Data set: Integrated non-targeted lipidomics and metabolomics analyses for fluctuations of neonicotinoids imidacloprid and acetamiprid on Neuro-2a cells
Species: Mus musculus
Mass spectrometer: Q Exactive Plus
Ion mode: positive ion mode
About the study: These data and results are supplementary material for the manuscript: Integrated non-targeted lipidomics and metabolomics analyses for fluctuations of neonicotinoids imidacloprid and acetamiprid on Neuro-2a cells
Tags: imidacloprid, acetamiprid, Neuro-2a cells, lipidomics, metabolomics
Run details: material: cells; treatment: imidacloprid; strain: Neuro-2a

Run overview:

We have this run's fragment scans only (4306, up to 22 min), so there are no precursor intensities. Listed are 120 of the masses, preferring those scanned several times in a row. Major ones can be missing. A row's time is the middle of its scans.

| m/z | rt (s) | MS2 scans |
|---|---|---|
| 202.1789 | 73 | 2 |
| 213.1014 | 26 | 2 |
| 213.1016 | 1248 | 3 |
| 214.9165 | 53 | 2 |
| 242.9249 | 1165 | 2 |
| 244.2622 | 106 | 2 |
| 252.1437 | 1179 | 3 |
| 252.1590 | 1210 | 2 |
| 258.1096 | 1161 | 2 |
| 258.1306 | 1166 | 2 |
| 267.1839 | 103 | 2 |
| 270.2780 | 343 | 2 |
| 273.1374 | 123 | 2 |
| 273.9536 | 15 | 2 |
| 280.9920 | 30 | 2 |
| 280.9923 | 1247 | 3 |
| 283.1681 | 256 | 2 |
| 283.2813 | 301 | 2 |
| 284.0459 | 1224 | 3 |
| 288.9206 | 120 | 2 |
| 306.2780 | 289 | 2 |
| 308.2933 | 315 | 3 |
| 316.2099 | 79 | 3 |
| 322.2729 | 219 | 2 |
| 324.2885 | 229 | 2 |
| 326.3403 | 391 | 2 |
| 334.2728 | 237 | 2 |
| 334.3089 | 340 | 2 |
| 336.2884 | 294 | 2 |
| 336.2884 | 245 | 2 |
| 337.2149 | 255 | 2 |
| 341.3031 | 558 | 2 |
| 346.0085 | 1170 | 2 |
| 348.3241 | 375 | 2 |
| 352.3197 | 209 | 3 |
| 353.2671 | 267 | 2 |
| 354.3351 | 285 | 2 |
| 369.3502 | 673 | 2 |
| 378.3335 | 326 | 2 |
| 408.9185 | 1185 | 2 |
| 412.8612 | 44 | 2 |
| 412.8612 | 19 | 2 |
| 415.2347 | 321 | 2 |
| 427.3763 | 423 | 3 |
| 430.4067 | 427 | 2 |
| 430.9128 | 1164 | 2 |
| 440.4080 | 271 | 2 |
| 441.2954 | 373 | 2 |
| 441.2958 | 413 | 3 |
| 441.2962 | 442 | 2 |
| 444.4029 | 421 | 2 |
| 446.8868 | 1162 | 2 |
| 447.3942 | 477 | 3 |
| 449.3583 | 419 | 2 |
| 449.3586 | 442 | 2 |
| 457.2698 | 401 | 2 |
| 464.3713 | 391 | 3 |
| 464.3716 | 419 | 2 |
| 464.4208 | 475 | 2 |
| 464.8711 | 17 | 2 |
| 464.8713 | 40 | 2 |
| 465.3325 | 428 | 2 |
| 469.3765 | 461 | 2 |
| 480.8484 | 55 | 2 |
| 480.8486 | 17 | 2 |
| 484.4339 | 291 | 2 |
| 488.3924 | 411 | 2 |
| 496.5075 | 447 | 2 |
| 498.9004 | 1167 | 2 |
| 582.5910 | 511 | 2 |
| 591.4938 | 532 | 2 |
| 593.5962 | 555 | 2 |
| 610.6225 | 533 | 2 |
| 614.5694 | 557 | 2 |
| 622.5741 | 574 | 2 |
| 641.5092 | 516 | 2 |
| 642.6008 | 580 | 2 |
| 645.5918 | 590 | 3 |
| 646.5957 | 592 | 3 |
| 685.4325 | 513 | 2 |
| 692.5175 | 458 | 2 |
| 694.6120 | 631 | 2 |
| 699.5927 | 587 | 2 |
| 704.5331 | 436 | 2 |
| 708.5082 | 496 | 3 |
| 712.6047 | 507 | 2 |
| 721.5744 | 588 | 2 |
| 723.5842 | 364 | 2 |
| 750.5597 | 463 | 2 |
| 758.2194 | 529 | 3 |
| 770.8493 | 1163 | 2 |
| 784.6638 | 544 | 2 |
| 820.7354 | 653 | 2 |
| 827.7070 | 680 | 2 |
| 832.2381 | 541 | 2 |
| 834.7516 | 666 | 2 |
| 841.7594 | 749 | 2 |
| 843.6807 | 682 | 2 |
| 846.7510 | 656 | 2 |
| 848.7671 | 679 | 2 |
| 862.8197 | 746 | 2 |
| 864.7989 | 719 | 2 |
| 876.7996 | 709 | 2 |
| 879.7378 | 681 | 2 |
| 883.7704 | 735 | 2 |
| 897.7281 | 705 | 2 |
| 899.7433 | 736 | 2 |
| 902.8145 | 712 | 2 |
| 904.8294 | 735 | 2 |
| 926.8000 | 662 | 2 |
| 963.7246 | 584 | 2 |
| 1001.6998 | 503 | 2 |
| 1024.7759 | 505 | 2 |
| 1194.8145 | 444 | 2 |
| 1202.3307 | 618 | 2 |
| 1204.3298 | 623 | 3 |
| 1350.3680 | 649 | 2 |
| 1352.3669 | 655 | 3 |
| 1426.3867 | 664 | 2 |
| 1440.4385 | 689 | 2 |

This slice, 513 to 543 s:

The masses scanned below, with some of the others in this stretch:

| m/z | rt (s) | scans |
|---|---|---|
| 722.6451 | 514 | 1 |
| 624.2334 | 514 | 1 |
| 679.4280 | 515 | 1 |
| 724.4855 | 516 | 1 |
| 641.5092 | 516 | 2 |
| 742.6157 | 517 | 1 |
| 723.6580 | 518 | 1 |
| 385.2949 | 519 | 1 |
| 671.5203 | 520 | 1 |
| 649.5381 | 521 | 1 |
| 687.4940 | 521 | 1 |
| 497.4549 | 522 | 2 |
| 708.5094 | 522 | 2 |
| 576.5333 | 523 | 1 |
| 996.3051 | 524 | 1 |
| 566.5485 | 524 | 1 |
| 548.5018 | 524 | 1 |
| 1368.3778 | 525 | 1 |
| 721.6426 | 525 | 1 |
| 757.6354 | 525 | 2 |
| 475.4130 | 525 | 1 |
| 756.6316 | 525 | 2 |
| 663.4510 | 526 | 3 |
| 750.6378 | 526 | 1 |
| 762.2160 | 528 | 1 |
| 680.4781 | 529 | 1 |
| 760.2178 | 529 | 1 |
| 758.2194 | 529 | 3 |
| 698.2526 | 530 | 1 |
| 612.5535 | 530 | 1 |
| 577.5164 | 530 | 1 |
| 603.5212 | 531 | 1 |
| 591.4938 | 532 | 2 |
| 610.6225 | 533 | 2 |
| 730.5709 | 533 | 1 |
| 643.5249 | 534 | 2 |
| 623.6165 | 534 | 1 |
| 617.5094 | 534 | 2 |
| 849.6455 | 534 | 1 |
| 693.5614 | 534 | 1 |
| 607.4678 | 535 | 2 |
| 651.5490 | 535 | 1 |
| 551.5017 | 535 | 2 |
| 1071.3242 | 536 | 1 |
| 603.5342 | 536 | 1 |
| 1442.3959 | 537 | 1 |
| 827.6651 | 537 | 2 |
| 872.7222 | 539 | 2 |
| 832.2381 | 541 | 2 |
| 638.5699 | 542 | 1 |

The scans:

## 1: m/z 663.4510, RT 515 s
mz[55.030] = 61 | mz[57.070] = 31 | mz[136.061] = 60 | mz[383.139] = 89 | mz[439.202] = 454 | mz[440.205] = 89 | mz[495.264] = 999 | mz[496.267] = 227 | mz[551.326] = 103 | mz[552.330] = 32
[M+H]+ of C42H63O4P, probably Tris(2,4-di-tert-butylphenyl)phosphate, CC(C)(C)c1ccc(OP(=O)(Oc2ccc(C(C)(C)C)cc2C(C)(C)C)Oc2ccc(C(C)(C)C)cc2C(C)(C)C)c(C(C)(C)C)c1.
Peak formulas, by exact mass:
  551.326 = C34H48O4P+
  495.264 = C30H40O4P+
  439.202 = C26H32O4P+
  383.139 = C22H24O4P+
Possible structures for C42H63O4P [M+H]+ (probability):
  Tris(2,4-di-tert-butylphenyl)phosphate, CC(C)(C)c1ccc(OP(=O)(Oc2ccc(C(C)(C)C)cc2C(C)(C)C)Oc2ccc(C(C)(C)C)cc2C(C)(C)C)c(C(C)(C)C)c1 (81%)
  none of these (19%)

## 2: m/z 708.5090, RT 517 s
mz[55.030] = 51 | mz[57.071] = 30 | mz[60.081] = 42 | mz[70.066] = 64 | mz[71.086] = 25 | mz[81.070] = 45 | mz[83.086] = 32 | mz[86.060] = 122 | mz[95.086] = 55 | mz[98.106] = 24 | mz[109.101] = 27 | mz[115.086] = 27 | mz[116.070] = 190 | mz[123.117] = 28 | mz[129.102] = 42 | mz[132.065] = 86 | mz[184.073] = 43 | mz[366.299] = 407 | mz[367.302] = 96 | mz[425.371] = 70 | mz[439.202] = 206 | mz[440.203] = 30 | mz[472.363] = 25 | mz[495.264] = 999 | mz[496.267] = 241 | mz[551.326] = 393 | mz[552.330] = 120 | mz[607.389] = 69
By mass alone: 132.065 C5H10NO3+, 116.070 C5H10NO2+, 95.086 C7H11+, 86.060 C4H8NO+, 70.066 C4H8N+, 55.030 C2H3N2+.

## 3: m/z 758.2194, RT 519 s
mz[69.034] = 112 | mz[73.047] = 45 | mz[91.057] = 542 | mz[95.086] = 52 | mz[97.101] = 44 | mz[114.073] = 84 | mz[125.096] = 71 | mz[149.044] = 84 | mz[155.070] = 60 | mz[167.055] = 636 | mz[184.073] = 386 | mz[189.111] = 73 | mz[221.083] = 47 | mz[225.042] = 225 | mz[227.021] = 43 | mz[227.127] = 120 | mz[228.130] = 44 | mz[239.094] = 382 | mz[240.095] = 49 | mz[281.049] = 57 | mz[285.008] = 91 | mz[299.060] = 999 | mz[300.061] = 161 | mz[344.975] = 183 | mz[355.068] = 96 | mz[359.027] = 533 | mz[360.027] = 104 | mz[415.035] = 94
Reads as siloxane background ion.

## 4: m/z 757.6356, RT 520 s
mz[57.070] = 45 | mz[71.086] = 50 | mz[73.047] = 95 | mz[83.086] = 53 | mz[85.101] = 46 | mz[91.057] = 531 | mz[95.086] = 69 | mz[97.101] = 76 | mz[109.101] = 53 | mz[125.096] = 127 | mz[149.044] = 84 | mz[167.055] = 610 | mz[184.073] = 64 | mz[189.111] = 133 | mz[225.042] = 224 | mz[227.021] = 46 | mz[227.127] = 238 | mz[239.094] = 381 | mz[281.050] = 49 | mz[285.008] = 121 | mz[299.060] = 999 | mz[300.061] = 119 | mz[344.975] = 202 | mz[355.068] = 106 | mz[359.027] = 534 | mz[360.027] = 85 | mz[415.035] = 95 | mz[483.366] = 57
Reads as siloxane background ion.

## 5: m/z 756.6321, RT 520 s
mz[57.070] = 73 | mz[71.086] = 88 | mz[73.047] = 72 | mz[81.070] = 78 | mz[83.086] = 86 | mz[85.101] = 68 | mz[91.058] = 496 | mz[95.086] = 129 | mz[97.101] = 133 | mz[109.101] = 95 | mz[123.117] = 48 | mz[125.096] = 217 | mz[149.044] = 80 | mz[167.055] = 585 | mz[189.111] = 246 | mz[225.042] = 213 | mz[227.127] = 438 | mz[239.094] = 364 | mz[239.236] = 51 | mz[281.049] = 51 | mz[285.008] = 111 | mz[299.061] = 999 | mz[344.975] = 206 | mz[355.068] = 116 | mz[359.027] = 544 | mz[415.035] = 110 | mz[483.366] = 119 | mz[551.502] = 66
Reads as siloxane background ion.

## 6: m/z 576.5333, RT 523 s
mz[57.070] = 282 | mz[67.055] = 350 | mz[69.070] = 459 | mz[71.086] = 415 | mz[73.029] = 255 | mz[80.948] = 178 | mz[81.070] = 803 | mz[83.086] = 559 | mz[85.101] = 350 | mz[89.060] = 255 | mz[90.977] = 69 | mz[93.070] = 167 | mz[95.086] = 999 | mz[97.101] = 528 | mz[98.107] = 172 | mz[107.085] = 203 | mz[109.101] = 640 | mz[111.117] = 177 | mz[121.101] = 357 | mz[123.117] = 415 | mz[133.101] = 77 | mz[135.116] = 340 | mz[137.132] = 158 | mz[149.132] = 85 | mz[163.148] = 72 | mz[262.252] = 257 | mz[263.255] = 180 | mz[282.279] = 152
Ion formula C37H70NO3+; adduct and structure open.
Peak formulas, by exact mass:
  282.279 = C18H36NO+
  262.252 = C18H32N+
  163.148 = C12H19+
  149.132 = C11H17+
  137.132 = C10H17+
  135.116 = C10H15+
  133.101 = C10H13+
  111.117 = C8H15+
  109.101 = C8H13+
  107.085 = C8H11+
  97.101 = C7H13+
  95.086 = C7H11+
  93.070 = C7H9+
  85.101 = C6H13+
  83.086 = C6H11+
  81.070 = C6H9+
  73.029 = C3H5O2+
  71.086 = C5H11+
  69.070 = C5H9+
  67.055 = C5H7+
  57.070 = C4H9+

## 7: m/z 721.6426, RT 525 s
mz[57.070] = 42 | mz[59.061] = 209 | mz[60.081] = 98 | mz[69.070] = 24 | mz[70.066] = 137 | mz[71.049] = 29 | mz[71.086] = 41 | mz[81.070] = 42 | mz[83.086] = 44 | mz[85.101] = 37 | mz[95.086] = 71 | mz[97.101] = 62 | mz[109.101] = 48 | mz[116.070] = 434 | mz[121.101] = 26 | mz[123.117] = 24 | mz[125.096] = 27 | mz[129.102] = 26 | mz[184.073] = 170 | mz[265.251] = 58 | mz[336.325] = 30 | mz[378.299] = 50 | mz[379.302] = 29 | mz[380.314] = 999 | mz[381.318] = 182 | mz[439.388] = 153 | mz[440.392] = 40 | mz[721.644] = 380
Ranked ion formulas (unconfirmed): C44H85N2O5+ 0.33. By mass alone: 116.070 C5H10NO2+, 97.101 C7H13+, 95.086 C7H11+, 70.066 C4H8N+, 60.081 C3H10N+, 59.061 C2H7N2+.

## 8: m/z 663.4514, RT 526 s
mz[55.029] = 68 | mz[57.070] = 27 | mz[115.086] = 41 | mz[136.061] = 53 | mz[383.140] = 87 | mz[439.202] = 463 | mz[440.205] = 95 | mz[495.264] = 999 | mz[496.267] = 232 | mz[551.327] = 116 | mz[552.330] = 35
[M+H]+ of C42H63O4P, probably Tris(2,4-di-tert-butylphenyl)phosphate, CC(C)(C)c1ccc(OP(=O)(Oc2ccc(C(C)(C)C)cc2C(C)(C)C)Oc2ccc(C(C)(C)C)cc2C(C)(C)C)c(C(C)(C)C)c1. Class: Organic phosphoric acids and derivatives.
Peak formulas, by exact mass:
  551.327 = C34H48O4P+
  495.264 = C30H40O4P+
  439.202 = C26H32O4P+
  383.140 = C22H24O4P+
Possible structures for C42H63O4P [M+H]+ (probability):
  Tris(2,4-di-tert-butylphenyl)phosphate, CC(C)(C)c1ccc(OP(=O)(Oc2ccc(C(C)(C)C)cc2C(C)(C)C)Oc2ccc(C(C)(C)C)cc2C(C)(C)C)c(C(C)(C)C)c1 (81%)
  none of these (19%)

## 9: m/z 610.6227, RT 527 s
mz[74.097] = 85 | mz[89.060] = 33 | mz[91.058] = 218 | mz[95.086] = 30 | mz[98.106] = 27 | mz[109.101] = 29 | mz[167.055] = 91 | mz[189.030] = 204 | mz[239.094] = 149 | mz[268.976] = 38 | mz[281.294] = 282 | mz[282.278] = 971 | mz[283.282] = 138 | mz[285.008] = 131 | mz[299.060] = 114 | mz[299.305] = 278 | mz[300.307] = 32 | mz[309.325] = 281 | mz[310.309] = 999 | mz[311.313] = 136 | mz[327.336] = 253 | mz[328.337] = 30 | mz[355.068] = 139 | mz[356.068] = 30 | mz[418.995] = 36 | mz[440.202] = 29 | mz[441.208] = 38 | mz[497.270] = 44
Ranked ion formulas (unconfirmed): C38H80N3O2+ 0.49. By mass alone: 74.097 C4H12N+.

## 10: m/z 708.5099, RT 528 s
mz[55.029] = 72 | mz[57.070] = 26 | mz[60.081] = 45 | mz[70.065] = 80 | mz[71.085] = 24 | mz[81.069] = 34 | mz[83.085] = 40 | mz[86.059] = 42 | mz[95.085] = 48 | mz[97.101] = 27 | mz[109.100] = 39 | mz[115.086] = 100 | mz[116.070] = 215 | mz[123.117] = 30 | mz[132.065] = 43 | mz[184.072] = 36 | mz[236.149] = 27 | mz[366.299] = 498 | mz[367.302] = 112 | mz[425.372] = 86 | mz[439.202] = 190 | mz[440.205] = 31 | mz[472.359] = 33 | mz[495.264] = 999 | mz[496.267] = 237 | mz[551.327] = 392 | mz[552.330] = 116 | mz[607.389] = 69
By mass alone: 116.070 C5H10NO2+, 115.086 C5H11N2O+, 70.065 C4H8N+, 55.029 C2H3N2+.

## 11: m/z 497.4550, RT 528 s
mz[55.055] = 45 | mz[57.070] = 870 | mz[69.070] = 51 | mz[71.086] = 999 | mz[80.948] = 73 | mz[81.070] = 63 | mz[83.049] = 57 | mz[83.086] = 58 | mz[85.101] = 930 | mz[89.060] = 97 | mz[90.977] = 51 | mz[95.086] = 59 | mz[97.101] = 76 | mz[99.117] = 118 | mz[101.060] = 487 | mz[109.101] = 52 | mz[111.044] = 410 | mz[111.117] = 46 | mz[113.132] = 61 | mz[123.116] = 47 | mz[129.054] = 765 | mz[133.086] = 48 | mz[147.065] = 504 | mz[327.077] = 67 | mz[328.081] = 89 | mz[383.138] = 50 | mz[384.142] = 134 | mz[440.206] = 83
Ranked ion formulas (unconfirmed): C31H61O4+ 0.86. The first would be C31H60O4 as [M+H]+. Under C31H61O4+: assigned ions: 147.065 C6H11O4+, 129.054 C6H9O3+, 113.132 C8H17+, 111.117 C8H15+, 111.044 C6H7O2+, 109.101 C8H13+, 101.060 C5H9O2+, 99.117 C7H15+, 97.101 C7H13+, 95.086 C7H11+, 85.101 C6H13+, 83.086 C6H11+, 83.049 C5H7O+, 81.070 C6H9+, 71.086 C5H11+, 69.070 C5H9+, 57.070 C4H9+, 55.055 C4H7+.

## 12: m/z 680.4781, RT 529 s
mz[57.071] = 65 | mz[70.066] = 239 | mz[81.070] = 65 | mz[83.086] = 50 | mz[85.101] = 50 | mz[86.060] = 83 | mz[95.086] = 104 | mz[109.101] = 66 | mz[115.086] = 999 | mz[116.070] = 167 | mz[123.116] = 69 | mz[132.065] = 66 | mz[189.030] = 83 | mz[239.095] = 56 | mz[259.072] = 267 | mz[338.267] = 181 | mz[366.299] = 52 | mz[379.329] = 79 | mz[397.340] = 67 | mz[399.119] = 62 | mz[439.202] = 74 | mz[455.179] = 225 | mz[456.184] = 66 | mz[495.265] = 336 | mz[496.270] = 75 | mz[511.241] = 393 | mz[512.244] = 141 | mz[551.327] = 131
Tentative composition C42H67NO4P+. Another ion of the same compound would help confirm this. Much of the strong signal is not assigned to this ion.

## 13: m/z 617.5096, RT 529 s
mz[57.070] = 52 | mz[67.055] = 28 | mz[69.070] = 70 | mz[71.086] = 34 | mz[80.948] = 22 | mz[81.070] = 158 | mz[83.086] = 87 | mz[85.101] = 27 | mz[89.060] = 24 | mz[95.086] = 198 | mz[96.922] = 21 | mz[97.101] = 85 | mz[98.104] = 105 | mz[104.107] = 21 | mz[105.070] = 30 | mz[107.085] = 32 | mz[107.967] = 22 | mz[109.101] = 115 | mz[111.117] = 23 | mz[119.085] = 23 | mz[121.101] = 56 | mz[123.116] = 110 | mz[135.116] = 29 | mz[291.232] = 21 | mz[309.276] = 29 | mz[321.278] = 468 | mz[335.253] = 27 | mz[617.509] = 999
C37H70NaO5+; most likely C37H70O5 as [M+Na]+. No structure assigned.
Peak formulas, by exact mass:
  617.509 = C37H70NaO5+ precursor
  309.276 = C18H38NaO2+
  291.232 = C19H31O2+
  135.116 = C10H15+
  119.085 = C9H11+
  111.117 = C8H15+
  109.101 = C8H13+
  107.085 = C8H11+
  105.070 = C8H9+
  97.101 = C7H13+
  95.086 = C7H11+
  85.101 = C6H13+
  83.086 = C6H11+
  81.070 = C6H9+
  71.086 = C5H11+
  69.070 = C5H9+
  67.055 = C5H7+
  57.070 = C4H9+

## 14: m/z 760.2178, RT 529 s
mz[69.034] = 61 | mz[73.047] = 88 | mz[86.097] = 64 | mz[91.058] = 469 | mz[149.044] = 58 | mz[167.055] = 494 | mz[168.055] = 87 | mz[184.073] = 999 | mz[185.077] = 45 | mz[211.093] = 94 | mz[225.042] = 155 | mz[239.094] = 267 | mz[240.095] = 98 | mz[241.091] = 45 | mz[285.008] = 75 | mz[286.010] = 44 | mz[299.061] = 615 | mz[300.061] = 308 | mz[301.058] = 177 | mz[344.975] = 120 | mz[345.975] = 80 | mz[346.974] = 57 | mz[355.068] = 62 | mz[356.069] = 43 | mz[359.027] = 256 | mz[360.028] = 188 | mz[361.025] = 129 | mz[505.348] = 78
Reads as siloxane background ion.

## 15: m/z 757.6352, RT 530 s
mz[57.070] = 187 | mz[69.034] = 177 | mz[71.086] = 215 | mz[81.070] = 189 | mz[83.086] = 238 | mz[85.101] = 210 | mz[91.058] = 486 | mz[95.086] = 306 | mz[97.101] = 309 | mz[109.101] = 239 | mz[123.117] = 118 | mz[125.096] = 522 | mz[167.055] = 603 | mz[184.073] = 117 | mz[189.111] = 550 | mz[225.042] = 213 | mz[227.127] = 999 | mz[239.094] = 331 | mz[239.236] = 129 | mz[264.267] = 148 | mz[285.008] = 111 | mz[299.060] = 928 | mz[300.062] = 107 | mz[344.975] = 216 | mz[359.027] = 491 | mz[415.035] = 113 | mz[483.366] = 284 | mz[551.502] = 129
Reads as siloxane background ion.

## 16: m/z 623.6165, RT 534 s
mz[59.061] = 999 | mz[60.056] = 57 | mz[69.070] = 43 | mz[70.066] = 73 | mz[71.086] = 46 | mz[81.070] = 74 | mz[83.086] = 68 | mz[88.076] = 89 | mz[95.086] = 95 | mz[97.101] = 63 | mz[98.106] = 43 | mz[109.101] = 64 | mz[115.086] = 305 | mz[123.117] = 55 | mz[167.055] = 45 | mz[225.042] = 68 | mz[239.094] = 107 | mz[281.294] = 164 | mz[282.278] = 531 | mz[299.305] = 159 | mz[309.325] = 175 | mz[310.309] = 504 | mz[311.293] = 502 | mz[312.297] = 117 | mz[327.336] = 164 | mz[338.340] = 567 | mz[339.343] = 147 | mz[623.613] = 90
By mass alone: 115.086 C5H11N2O+, 109.101 C8H13+, 97.101 C7H13+, 95.086 C7H11+, 88.076 C4H10NO+, 83.086 C6H11+, 81.070 C6H9+, 70.066 C4H8N+, 59.061 C2H7N2+.

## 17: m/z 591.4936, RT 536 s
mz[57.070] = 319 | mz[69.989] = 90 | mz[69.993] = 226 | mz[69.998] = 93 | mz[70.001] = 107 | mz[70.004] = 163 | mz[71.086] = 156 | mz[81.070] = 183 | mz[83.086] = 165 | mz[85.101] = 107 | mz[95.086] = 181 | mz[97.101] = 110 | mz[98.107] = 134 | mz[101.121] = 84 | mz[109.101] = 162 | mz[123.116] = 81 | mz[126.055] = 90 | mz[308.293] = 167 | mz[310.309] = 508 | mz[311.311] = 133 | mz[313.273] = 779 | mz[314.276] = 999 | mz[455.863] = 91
Tentative composition C35H68NaO5+. This scan alone may not settle the call.
Peak formulas, by exact mass:
  313.273 = C19H37O3+
  109.101 = C8H13+
  97.101 = C7H13+
  95.086 = C7H11+
  85.101 = C6H13+
  83.086 = C6H11+
  81.070 = C6H9+
  71.086 = C5H11+
  57.070 = C4H9+

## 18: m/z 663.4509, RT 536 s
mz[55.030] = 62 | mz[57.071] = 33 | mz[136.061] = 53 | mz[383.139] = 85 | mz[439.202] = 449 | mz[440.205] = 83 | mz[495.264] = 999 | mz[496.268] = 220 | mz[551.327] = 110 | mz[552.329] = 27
[M+H]+ of C42H63O4P, probably Tris(2,4-di-tert-butylphenyl)phosphate, CC(C)(C)c1ccc(OP(=O)(Oc2ccc(C(C)(C)C)cc2C(C)(C)C)Oc2ccc(C(C)(C)C)cc2C(C)(C)C)c(C(C)(C)C)c1.
Peak formulas, by exact mass:
  551.327 = C34H48O4P+
  495.264 = C30H40O4P+
  439.202 = C26H32O4P+
  383.139 = C22H24O4P+
Possible structures for C42H63O4P [M+H]+ (probability):
  Tris(2,4-di-tert-butylphenyl)phosphate, CC(C)(C)c1ccc(OP(=O)(Oc2ccc(C(C)(C)C)cc2C(C)(C)C)Oc2ccc(C(C)(C)C)cc2C(C)(C)C)c(C(C)(C)C)c1 (81%)
  none of these (19%)

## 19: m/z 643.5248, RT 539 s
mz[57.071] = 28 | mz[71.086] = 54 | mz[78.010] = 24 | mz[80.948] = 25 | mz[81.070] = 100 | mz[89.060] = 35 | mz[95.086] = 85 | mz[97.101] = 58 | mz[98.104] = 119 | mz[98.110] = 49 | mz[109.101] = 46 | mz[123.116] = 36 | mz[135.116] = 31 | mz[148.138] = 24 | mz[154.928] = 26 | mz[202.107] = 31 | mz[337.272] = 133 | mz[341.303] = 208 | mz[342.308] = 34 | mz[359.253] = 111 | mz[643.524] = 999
Ion formula C39H72NaO5+; adduct and structure open.
Peak formulas, by exact mass:
  643.524 = C39H72NaO5+ precursor
  135.116 = C10H15+
  109.101 = C8H13+
  97.101 = C7H13+
  95.086 = C7H11+
  81.070 = C6H9+
  71.086 = C5H11+
  57.071 = C4H9+

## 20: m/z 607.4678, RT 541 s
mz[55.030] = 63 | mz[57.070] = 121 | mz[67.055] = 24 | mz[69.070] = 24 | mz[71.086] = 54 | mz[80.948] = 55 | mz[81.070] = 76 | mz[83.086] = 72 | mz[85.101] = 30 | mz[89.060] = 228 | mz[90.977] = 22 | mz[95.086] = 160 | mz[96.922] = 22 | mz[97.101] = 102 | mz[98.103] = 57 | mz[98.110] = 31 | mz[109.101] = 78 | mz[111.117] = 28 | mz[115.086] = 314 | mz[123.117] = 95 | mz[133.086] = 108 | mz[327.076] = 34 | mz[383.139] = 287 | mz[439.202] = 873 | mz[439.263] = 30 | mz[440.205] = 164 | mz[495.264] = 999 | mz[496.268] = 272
By mass alone: 115.086 C5H11N2O+, 109.101 C8H13+, 97.101 C7H13+, 95.086 C7H11+, 89.060 C4H9O2+, 83.086 C6H11+, 81.070 C6H9+, 71.086 C5H11+, 57.070 C4H9+, 55.030 C2H3N2+. Often a marker: 89.060 (polyethylene glycol unit); isomers are possible.

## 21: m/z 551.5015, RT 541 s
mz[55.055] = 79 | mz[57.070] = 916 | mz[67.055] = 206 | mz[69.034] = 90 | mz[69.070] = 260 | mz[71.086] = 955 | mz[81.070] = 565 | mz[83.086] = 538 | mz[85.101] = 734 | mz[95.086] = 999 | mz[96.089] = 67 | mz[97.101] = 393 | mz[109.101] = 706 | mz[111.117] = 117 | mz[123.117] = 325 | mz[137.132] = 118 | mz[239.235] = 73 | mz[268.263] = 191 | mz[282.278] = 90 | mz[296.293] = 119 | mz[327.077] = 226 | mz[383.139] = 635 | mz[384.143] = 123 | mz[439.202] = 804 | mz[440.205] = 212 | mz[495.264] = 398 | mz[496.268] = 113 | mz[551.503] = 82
Tentative composition C35H67O4+.
Peak formulas, by exact mass:
  551.503 = C35H67O4+ precursor
  137.132 = C10H17+
  111.117 = C8H15+
  109.101 = C8H13+
  97.101 = C7H13+
  95.086 = C7H11+
  85.101 = C6H13+
  83.086 = C6H11+
  81.070 = C6H9+
  71.086 = C5H11+
  69.070 = C5H9+
  69.034 = C4H5O+
  67.055 = C5H7+
  57.070 = C4H9+
  55.055 = C4H7+

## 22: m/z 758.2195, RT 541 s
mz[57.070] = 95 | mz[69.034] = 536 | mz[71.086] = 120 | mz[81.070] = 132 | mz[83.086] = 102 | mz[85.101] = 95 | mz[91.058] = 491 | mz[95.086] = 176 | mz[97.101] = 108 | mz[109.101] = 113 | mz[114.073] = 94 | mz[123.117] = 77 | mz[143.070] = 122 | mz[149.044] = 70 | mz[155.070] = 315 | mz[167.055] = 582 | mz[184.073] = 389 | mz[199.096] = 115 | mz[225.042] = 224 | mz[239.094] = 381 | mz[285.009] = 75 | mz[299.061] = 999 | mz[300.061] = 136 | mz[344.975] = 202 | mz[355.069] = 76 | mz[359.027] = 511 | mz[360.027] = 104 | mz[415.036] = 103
Reads as siloxane background ion.

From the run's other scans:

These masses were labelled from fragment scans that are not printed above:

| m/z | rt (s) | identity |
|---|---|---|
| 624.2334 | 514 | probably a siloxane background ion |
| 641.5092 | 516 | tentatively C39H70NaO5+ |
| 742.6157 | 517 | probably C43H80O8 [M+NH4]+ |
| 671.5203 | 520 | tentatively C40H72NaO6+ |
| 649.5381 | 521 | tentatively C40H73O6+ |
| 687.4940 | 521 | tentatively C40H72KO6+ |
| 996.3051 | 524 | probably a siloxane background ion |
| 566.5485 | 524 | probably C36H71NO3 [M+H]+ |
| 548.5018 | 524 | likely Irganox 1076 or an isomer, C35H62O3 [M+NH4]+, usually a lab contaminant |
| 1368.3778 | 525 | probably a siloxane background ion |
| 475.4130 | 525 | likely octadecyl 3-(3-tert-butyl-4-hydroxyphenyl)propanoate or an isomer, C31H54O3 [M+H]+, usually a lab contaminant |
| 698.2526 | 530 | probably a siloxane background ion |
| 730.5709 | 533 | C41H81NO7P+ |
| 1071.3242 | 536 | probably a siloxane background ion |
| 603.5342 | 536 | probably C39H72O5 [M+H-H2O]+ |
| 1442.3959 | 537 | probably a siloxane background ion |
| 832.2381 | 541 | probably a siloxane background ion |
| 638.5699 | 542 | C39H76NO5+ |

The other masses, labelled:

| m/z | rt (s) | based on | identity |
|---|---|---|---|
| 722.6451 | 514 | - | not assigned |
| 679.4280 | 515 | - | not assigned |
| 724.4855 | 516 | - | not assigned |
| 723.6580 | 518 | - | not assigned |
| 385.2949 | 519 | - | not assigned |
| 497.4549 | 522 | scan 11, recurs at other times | not assigned (perhaps background, or a peak's tail) |
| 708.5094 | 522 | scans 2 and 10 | not assigned |
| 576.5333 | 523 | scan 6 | C37H70NO3+ |
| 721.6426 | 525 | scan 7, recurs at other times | not assigned (perhaps background, or a peak's tail) |
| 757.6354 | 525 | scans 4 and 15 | probably a siloxane background ion |
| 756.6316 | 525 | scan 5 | probably a siloxane background ion |
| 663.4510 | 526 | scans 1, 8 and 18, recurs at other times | likely Tris(2,4-di-tert-butylphenyl)phosphate, C42H63O4P [M+H]+, usually a lab contaminant (perhaps background, or a peak's tail) |
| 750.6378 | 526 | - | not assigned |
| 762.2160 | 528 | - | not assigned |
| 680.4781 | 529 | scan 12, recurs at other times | tentatively C42H67NO4P+ (the spectrum may be mixed) (perhaps background, or a peak's tail) |
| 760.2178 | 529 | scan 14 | probably a siloxane background ion |
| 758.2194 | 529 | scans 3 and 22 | probably a siloxane background ion |
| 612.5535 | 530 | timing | probably [M+NH4]+ of the molecule that gives 617.5094 (C37H70O5) |
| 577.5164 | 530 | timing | probably [M+H-H2O]+ of the molecule that gives 617.5094 (C37H70O5) |
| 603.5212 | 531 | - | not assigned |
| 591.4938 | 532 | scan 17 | tentatively C35H68NaO5+ |
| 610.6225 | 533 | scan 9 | not assigned |
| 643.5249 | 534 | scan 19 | C39H72NaO5+ |
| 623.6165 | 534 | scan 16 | not assigned |
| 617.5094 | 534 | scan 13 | probably C37H70O5 [M+Na]+ |
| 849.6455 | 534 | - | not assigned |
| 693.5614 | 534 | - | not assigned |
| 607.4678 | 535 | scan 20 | not assigned |
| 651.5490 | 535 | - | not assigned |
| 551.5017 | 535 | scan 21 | tentatively C35H67O4+ |
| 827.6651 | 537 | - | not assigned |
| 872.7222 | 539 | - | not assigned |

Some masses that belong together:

- At 534 s, 3 masses probably come from one molecule, C37H70O5: 617.5094 [M+Na]+, 612.5535 [M+NH4]+ and 577.5164 [M+H-H2O]+.